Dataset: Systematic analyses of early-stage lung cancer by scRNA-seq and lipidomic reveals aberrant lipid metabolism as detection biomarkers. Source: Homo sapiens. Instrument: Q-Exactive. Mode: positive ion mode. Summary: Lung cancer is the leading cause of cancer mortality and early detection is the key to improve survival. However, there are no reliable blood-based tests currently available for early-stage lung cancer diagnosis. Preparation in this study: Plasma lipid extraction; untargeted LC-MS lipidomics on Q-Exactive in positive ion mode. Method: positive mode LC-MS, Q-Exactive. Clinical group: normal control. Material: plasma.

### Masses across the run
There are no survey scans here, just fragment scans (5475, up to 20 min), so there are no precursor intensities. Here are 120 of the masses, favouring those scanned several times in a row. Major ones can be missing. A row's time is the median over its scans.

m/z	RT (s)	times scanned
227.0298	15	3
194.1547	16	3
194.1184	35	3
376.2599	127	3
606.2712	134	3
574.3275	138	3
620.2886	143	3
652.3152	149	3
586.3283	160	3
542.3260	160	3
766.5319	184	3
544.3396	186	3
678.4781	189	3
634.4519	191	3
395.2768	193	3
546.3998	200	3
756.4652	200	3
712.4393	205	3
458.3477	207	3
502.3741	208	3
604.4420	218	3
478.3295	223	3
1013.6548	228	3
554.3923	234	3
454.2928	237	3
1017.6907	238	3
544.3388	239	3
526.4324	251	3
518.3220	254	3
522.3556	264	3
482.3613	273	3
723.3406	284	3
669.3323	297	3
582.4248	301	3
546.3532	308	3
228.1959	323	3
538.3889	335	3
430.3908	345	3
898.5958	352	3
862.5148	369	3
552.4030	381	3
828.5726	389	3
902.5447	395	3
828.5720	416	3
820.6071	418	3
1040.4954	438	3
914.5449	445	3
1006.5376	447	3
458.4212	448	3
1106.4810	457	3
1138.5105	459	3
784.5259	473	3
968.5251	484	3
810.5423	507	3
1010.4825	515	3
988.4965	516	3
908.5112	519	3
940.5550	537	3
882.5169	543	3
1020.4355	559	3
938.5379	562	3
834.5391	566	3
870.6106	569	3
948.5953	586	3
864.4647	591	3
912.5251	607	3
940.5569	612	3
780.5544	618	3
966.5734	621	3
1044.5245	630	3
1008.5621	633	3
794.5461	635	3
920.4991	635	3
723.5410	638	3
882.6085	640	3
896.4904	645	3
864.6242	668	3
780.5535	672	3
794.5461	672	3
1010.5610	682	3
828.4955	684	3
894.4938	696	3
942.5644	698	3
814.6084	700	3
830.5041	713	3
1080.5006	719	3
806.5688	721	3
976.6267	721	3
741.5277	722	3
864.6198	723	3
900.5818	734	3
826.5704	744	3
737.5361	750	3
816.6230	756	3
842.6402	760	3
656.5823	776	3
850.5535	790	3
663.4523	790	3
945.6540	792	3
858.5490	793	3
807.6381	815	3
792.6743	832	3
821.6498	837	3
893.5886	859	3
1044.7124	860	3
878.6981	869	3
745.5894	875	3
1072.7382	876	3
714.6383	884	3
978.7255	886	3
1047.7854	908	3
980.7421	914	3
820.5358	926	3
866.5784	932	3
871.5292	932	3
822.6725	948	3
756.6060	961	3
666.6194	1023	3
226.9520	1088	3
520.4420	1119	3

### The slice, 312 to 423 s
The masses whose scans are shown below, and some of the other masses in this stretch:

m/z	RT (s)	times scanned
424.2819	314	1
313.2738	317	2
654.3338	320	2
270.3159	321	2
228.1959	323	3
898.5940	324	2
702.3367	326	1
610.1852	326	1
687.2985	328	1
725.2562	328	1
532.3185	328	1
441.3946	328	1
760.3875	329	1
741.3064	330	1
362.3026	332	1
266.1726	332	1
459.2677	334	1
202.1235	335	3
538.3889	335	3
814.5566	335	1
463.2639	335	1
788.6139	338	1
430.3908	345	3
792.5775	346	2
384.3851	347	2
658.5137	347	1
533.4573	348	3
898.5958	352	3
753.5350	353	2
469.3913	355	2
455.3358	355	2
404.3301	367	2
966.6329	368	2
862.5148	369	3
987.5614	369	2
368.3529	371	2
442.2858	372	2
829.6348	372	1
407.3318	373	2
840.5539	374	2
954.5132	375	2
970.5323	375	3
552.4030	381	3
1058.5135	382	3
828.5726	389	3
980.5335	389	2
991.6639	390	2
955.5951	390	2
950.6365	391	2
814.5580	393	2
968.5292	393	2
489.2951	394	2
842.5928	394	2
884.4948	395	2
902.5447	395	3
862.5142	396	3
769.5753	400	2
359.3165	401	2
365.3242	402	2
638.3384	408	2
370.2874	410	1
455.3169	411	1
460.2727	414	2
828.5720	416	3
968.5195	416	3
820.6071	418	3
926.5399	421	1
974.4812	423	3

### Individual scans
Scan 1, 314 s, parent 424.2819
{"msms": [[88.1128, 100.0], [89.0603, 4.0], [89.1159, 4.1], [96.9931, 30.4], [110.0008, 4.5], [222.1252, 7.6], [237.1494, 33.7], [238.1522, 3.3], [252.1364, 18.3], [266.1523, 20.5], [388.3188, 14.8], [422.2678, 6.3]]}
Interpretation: By mass alone: 88.1128 C5H14N+. Candidate ion formulas, none certain: C20H43NO6P+ 0.46; C22H38N3O5+ 0.08. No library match.

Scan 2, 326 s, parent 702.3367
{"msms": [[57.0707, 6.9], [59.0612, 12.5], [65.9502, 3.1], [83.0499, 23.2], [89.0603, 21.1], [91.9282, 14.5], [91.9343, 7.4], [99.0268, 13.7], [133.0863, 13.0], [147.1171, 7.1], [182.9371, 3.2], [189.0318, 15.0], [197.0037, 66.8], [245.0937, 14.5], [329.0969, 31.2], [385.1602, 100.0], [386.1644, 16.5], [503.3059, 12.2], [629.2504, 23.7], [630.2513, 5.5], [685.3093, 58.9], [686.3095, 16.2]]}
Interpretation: By mass alone: 147.1171 C11H15+, 89.0603 C4H9O2+, 59.0612 C2H7N2+, 57.0707 C4H9+. Possible markers: 89.0603 (polyethylene glycol unit). Candidate ion formulas, none certain: C34H48N5O11+ 0.12. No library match.

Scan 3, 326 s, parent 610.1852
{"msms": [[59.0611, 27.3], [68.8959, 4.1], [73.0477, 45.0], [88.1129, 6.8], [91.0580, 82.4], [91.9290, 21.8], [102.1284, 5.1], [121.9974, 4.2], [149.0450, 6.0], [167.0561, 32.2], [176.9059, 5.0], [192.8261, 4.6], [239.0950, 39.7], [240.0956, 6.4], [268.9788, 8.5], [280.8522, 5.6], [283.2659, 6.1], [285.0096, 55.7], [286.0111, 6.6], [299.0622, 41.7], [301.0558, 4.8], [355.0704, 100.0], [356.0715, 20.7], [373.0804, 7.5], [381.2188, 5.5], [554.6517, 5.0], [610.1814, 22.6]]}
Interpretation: Reads as siloxane background ion. Estimated probability 0.95.

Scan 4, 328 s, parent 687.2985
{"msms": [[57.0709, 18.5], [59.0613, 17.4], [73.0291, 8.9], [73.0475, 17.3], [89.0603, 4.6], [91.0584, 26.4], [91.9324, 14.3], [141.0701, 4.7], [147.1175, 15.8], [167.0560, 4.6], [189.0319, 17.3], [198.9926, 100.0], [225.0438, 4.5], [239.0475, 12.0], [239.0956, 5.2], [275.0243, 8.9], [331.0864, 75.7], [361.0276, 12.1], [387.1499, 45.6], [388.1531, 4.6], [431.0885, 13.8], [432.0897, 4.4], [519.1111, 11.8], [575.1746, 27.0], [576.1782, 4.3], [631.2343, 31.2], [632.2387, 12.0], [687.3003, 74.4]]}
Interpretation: By mass alone: 147.1175 C11H15+, 73.0291 C3H5O2+, 59.0613 C2H7N2+, 57.0709 C4H9+. No formula scored well. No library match.

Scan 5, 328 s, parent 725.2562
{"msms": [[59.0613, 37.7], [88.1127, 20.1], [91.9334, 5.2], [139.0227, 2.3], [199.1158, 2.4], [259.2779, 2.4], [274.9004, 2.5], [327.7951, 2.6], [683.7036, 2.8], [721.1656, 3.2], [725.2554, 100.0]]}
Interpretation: By mass alone: 88.1127 C5H14N+, 59.0613 C2H7N2+. No formula scored well. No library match.

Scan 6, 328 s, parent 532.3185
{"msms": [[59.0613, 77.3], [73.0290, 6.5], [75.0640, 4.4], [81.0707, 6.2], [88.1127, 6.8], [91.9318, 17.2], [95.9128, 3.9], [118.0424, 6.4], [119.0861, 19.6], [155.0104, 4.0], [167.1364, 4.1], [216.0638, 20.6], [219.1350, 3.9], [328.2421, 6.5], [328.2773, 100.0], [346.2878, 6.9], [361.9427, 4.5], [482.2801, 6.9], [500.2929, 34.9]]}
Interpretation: Mass differences fit CH4O to 500.2929. By mass alone: 119.0861 C9H11+, 88.1127 C5H14N+, 81.0707 C6H9+, 73.0290 C3H5O2+, 59.0613 C2H7N2+. No formula scored well. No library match.

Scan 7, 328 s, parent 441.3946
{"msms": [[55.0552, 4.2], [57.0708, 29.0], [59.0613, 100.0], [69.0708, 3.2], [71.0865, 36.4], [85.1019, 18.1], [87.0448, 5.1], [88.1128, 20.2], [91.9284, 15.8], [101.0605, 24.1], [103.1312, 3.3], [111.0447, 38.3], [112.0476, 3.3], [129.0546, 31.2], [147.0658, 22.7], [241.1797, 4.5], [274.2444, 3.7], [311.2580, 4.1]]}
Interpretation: Likely formula C27H52O4 ([M+H]+, ion C27H53O4+). Estimated probability 0.90. Class: Fatty Acyls.
Peak assignments:
- 55.0552 = C4H7+
- 57.0708 = C4H9+
- 71.0865 = C5H11+
- 85.1019 = C6H13+
- 87.0448 = C4H7O2+
- 101.0605 = C5H9O2+
- 111.0447 = C6H7O2+
- 129.0546 = C6H9O3+
- 147.0658 = C6H11O4+
- 241.1797 = C14H25O3+
- 311.2580 = C19H35O3+
Chance of each structure for C27H52O4 [M+H]+:
- CCCCCCCCCCCCCOC(=O)CCCCC(=O)OCCCCCCCC (in silico) 0.14
- something else 0.86

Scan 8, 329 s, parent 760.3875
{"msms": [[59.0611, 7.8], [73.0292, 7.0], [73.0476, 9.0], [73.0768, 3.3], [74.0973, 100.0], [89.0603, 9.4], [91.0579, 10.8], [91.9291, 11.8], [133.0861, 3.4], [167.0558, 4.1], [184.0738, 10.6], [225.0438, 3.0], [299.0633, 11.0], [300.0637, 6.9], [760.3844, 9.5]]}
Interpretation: By mass alone: 89.0603 C4H9O2+, 74.0973 C4H12N+, 73.0292 C3H5O2+, 59.0611 C2H7N2+. No formula scored well. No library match.

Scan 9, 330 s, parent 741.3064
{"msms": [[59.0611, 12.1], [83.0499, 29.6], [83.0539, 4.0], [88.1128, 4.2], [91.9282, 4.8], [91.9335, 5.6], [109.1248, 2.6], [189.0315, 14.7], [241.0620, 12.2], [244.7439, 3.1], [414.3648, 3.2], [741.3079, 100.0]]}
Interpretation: By mass alone: 88.1128 C5H14N+, 59.0611 C2H7N2+. No formula scored well. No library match.

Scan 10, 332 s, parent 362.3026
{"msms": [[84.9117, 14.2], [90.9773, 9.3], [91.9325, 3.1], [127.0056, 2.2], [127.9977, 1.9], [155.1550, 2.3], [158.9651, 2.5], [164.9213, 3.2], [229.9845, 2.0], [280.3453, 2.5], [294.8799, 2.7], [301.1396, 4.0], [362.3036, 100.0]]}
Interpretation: Best ion formula, uncertain: C21H41NNaO2+. Another ion of the same compound would help confirm this.

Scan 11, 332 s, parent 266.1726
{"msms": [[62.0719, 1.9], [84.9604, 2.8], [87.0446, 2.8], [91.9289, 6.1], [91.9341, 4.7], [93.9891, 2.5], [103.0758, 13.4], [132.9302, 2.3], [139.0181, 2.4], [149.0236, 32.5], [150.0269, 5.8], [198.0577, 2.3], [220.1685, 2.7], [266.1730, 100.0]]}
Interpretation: The ion is C13H25NNaO3+. Another ion of the same compound would help confirm this.

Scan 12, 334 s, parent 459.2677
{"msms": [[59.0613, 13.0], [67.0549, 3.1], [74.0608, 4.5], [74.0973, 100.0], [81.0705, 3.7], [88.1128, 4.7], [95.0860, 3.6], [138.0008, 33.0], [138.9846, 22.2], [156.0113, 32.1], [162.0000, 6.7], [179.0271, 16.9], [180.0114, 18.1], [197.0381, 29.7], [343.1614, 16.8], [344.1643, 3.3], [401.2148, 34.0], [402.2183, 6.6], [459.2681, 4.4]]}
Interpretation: By mass alone: 74.0973 C4H12N+, 59.0613 C2H7N2+. Candidate ion formulas, none certain: C26H39N2O3S+ 0.23. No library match.

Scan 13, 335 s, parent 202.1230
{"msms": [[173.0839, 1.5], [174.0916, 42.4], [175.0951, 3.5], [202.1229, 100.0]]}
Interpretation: [M+H]+ of C13H15NO; best candidate, uncertain: 6-ethoxy-2,4-dimethylquinoline, CCOc1ccc2nc(C)cc(C)c2c1. Estimated probability 0.67.
Peak assignments:
- 174.0916 = C11H12NO+
- 202.1229 = C13H16NO+ (precursor)
Chance of each structure for C13H15NO [M+H]+:
- 6-ethoxy-2,4-dimethylquinoline, CCOc1ccc2nc(C)cc(C)c2c1 0.67
- something else 0.33

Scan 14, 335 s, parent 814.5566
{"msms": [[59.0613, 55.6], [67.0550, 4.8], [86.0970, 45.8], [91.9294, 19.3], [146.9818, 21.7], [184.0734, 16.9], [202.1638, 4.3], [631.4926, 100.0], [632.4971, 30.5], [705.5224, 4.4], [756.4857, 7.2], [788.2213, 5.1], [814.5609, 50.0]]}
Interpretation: Likely the lipid PC 34:1;O2 (C42H82NO10P, [M+Na]+). Estimated probability 0.77.
Peak assignments:
- 67.0550 = C5H7+
- 86.0970 = C5H12N+
- 146.9818 = C2H5NaO4P+
- 705.5224 = C40H75NaO6P+
- 756.4857 = C38H72NNaO10P+
- 814.5609 = C42H82NNaO10P+ (precursor)

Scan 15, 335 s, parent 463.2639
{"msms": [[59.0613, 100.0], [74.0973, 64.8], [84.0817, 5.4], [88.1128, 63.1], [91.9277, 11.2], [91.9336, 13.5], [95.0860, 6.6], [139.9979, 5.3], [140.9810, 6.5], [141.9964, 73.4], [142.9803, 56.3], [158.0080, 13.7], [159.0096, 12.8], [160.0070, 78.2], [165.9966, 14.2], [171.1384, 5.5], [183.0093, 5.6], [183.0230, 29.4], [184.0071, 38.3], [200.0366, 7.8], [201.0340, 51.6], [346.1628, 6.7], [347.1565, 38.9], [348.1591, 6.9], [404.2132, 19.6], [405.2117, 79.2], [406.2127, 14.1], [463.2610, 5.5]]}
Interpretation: By mass alone: 95.0860 C7H11+, 88.1128 C5H14N+, 84.0817 C5H10N+, 74.0973 C4H12N+, 59.0613 C2H7N2+. No formula scored well. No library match.

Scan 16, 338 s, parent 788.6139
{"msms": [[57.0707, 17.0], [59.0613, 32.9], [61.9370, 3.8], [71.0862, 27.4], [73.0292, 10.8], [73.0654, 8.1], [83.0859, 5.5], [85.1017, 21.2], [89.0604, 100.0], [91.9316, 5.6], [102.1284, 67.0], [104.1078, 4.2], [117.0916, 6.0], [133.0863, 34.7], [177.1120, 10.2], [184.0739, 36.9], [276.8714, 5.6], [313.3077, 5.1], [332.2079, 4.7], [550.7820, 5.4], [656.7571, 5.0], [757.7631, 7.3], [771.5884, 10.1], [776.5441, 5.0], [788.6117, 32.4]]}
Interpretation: Mass differences fit NH3 to 771.5884. By mass alone: 102.1284 C6H16N+, 89.0604 C4H9O2+, 85.1017 C6H13+, 83.0859 C6H11+, 73.0292 C3H5O2+, 71.0862 C5H11+, 59.0613 C2H7N2+, 57.0707 C4H9+. Possible markers: 89.0604 (polyethylene glycol unit). No formula scored well. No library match.

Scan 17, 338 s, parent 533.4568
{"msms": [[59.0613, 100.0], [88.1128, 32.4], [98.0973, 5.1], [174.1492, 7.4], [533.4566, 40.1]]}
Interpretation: Best ion formula, uncertain: C32H62NaO4+. Another ion of the same compound would help confirm this. Much of the strong signal is not assigned to this ion.

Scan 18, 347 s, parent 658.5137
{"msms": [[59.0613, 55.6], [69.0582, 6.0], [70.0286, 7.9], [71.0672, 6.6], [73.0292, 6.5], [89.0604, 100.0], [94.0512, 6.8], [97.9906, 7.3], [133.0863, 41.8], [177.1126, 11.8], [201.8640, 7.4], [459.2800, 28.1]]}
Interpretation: Best ion formula, uncertain: C33H72NO11+. Estimated probability 0.72. Class: Organooxygen compounds.
Peak assignments:
- 73.0292 = C3H5O2+
- 89.0604 = C4H9O2+
- 133.0863 = C6H13O3+
- 177.1126 = C8H17O4+
- 459.2800 = C20H43O11+
Chance of each structure for C33H68O11 [M+NH4]+:
- C13-Alcohol-10-ethoxylate, CCCCCCCCCCCCCOCCOCCOCCOCCOCCOCCOCCOCCOCCOCCO 0.22
- CCCCCCCCCCCC(C)OCCOCCOCCOCCOCCOCCOCCOCCOCCOCCO 0.16
- something else 0.62

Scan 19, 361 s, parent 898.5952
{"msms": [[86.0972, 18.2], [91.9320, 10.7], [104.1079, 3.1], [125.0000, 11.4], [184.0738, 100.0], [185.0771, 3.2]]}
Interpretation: Likely the lipid PC 44:10;O (C52H84NO9P, [M+H]+). Estimated probability 0.83.
Peak assignments:
- 86.0972 = C5H12N+
- 125.0000 = C2H6O4P+

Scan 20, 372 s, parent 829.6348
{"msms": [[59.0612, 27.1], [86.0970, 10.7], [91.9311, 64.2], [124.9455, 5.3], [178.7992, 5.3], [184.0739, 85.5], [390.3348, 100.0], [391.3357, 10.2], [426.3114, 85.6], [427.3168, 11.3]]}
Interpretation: By mass alone: 86.0970 C5H12N+, 59.0612 C2H7N2+. No formula scored well. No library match.

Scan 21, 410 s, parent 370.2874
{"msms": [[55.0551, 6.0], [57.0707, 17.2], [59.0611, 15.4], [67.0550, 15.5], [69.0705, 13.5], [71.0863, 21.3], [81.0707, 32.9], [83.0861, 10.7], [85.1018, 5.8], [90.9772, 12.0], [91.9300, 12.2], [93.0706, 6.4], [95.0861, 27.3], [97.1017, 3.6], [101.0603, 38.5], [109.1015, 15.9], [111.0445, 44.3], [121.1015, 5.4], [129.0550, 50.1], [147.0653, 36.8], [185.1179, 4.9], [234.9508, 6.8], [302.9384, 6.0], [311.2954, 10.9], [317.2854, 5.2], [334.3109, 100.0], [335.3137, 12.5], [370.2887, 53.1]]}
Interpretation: Mass differences fit HCl to 334.3109. By mass alone: 121.1015 C9H13+, 109.1015 C8H13+, 95.0861 C7H11+, 93.0706 C7H9+, 85.1018 C6H13+, 83.0861 C6H11+, 81.0707 C6H9+, 71.0863 C5H11+, 69.0705 C5H9+, 67.0550 C5H7+, 59.0611 C2H7N2+, 57.0707 C4H9+, 55.0551 C4H7+. No formula scored well. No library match.

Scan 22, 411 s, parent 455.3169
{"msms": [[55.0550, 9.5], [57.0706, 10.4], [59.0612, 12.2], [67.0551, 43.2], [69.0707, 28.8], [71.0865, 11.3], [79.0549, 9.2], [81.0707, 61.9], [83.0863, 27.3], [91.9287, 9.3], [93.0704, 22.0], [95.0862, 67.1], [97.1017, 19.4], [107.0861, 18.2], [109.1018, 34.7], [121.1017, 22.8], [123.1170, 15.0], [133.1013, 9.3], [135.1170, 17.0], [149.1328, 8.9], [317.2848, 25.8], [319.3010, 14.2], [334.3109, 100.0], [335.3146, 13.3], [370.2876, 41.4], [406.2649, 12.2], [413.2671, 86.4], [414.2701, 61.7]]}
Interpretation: By mass alone: 149.1328 C11H17+, 135.1170 C10H15+, 133.1013 C10H13+, 123.1170 C9H15+, 121.1017 C9H13+, 109.1018 C8H13+, 107.0861 C8H11+, 97.1017 C7H13+, 95.0862 C7H11+, 93.0704 C7H9+, 83.0863 C6H11+, 81.0707 C6H9+, 79.0549 C6H7+, 71.0865 C5H11+, 69.0707 C5H9+, 67.0551 C5H7+, 59.0612 C2H7N2+, 57.0706 C4H9+, 55.0550 C4H7+. No formula scored well. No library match.

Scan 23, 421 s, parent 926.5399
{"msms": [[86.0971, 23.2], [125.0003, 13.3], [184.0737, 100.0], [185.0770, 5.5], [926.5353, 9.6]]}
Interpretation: Best ion formula, uncertain: C50H82KNO10P+. Estimated probability 0.50.
Peak assignments:
- 86.0971 = C5H12N+
- 926.5353 = C50H82KNO10P+ (precursor)

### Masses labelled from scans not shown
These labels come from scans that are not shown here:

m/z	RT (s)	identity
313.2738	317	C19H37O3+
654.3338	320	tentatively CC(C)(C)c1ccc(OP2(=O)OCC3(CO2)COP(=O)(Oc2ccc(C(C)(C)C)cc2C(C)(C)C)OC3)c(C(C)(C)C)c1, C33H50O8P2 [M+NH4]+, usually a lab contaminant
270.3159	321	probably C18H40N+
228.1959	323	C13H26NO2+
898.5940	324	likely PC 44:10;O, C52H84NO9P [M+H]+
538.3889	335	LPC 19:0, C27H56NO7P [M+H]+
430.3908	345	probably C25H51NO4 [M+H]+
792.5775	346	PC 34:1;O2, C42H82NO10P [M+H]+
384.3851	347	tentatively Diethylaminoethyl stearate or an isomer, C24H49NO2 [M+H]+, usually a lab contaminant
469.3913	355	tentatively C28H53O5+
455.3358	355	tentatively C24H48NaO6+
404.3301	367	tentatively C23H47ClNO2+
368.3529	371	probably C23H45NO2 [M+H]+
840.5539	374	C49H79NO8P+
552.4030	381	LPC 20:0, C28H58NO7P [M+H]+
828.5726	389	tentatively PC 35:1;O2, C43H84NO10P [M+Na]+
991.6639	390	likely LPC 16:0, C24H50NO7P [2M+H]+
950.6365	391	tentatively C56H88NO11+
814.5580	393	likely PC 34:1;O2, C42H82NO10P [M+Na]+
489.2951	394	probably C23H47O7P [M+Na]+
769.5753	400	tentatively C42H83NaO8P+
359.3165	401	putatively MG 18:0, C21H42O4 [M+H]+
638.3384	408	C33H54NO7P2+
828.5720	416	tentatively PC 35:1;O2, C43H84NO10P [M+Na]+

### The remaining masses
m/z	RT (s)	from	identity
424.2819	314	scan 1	unlabelled
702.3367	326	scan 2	unlabelled
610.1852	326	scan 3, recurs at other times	probably a siloxane background ion (perhaps background, or a peak's tail)
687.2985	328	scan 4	unlabelled
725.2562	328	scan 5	unlabelled
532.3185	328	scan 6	unlabelled
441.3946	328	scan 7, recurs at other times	probably C27H52O4 [M+H]+ (perhaps background, or a peak's tail)
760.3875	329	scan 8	unlabelled
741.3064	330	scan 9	unlabelled
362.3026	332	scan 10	tentatively C21H41NNaO2+
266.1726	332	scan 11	probably C13H25NNaO3+
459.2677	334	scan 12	unlabelled
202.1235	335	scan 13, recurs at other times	tentatively 6-ethoxy-2,4-dimethylquinoline, C13H15NO [M+H]+ (perhaps background, or a peak's tail)
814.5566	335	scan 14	likely PC 34:1;O2, C42H82NO10P [M+Na]+
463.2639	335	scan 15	unlabelled
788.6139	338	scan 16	unlabelled
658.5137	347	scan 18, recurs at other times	tentatively C33H72NO11+ (perhaps background, or a peak's tail)
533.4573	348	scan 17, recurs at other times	tentatively C32H62NaO4+ (the spectrum may be mixed) (perhaps background, or a peak's tail)
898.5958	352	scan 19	likely PC 44:10;O, C52H84NO9P [M+H]+
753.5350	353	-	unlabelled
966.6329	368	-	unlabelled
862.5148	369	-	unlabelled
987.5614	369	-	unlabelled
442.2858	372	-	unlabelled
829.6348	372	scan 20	unlabelled
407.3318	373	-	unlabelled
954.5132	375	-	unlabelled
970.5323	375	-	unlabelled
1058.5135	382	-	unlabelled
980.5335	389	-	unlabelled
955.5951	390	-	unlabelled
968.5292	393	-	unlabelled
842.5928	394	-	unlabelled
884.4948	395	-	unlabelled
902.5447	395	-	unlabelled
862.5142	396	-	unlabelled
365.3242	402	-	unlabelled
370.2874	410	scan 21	unlabelled
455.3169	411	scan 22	unlabelled
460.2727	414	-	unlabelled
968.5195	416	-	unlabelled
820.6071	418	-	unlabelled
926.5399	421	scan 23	tentatively C50H82KNO10P+
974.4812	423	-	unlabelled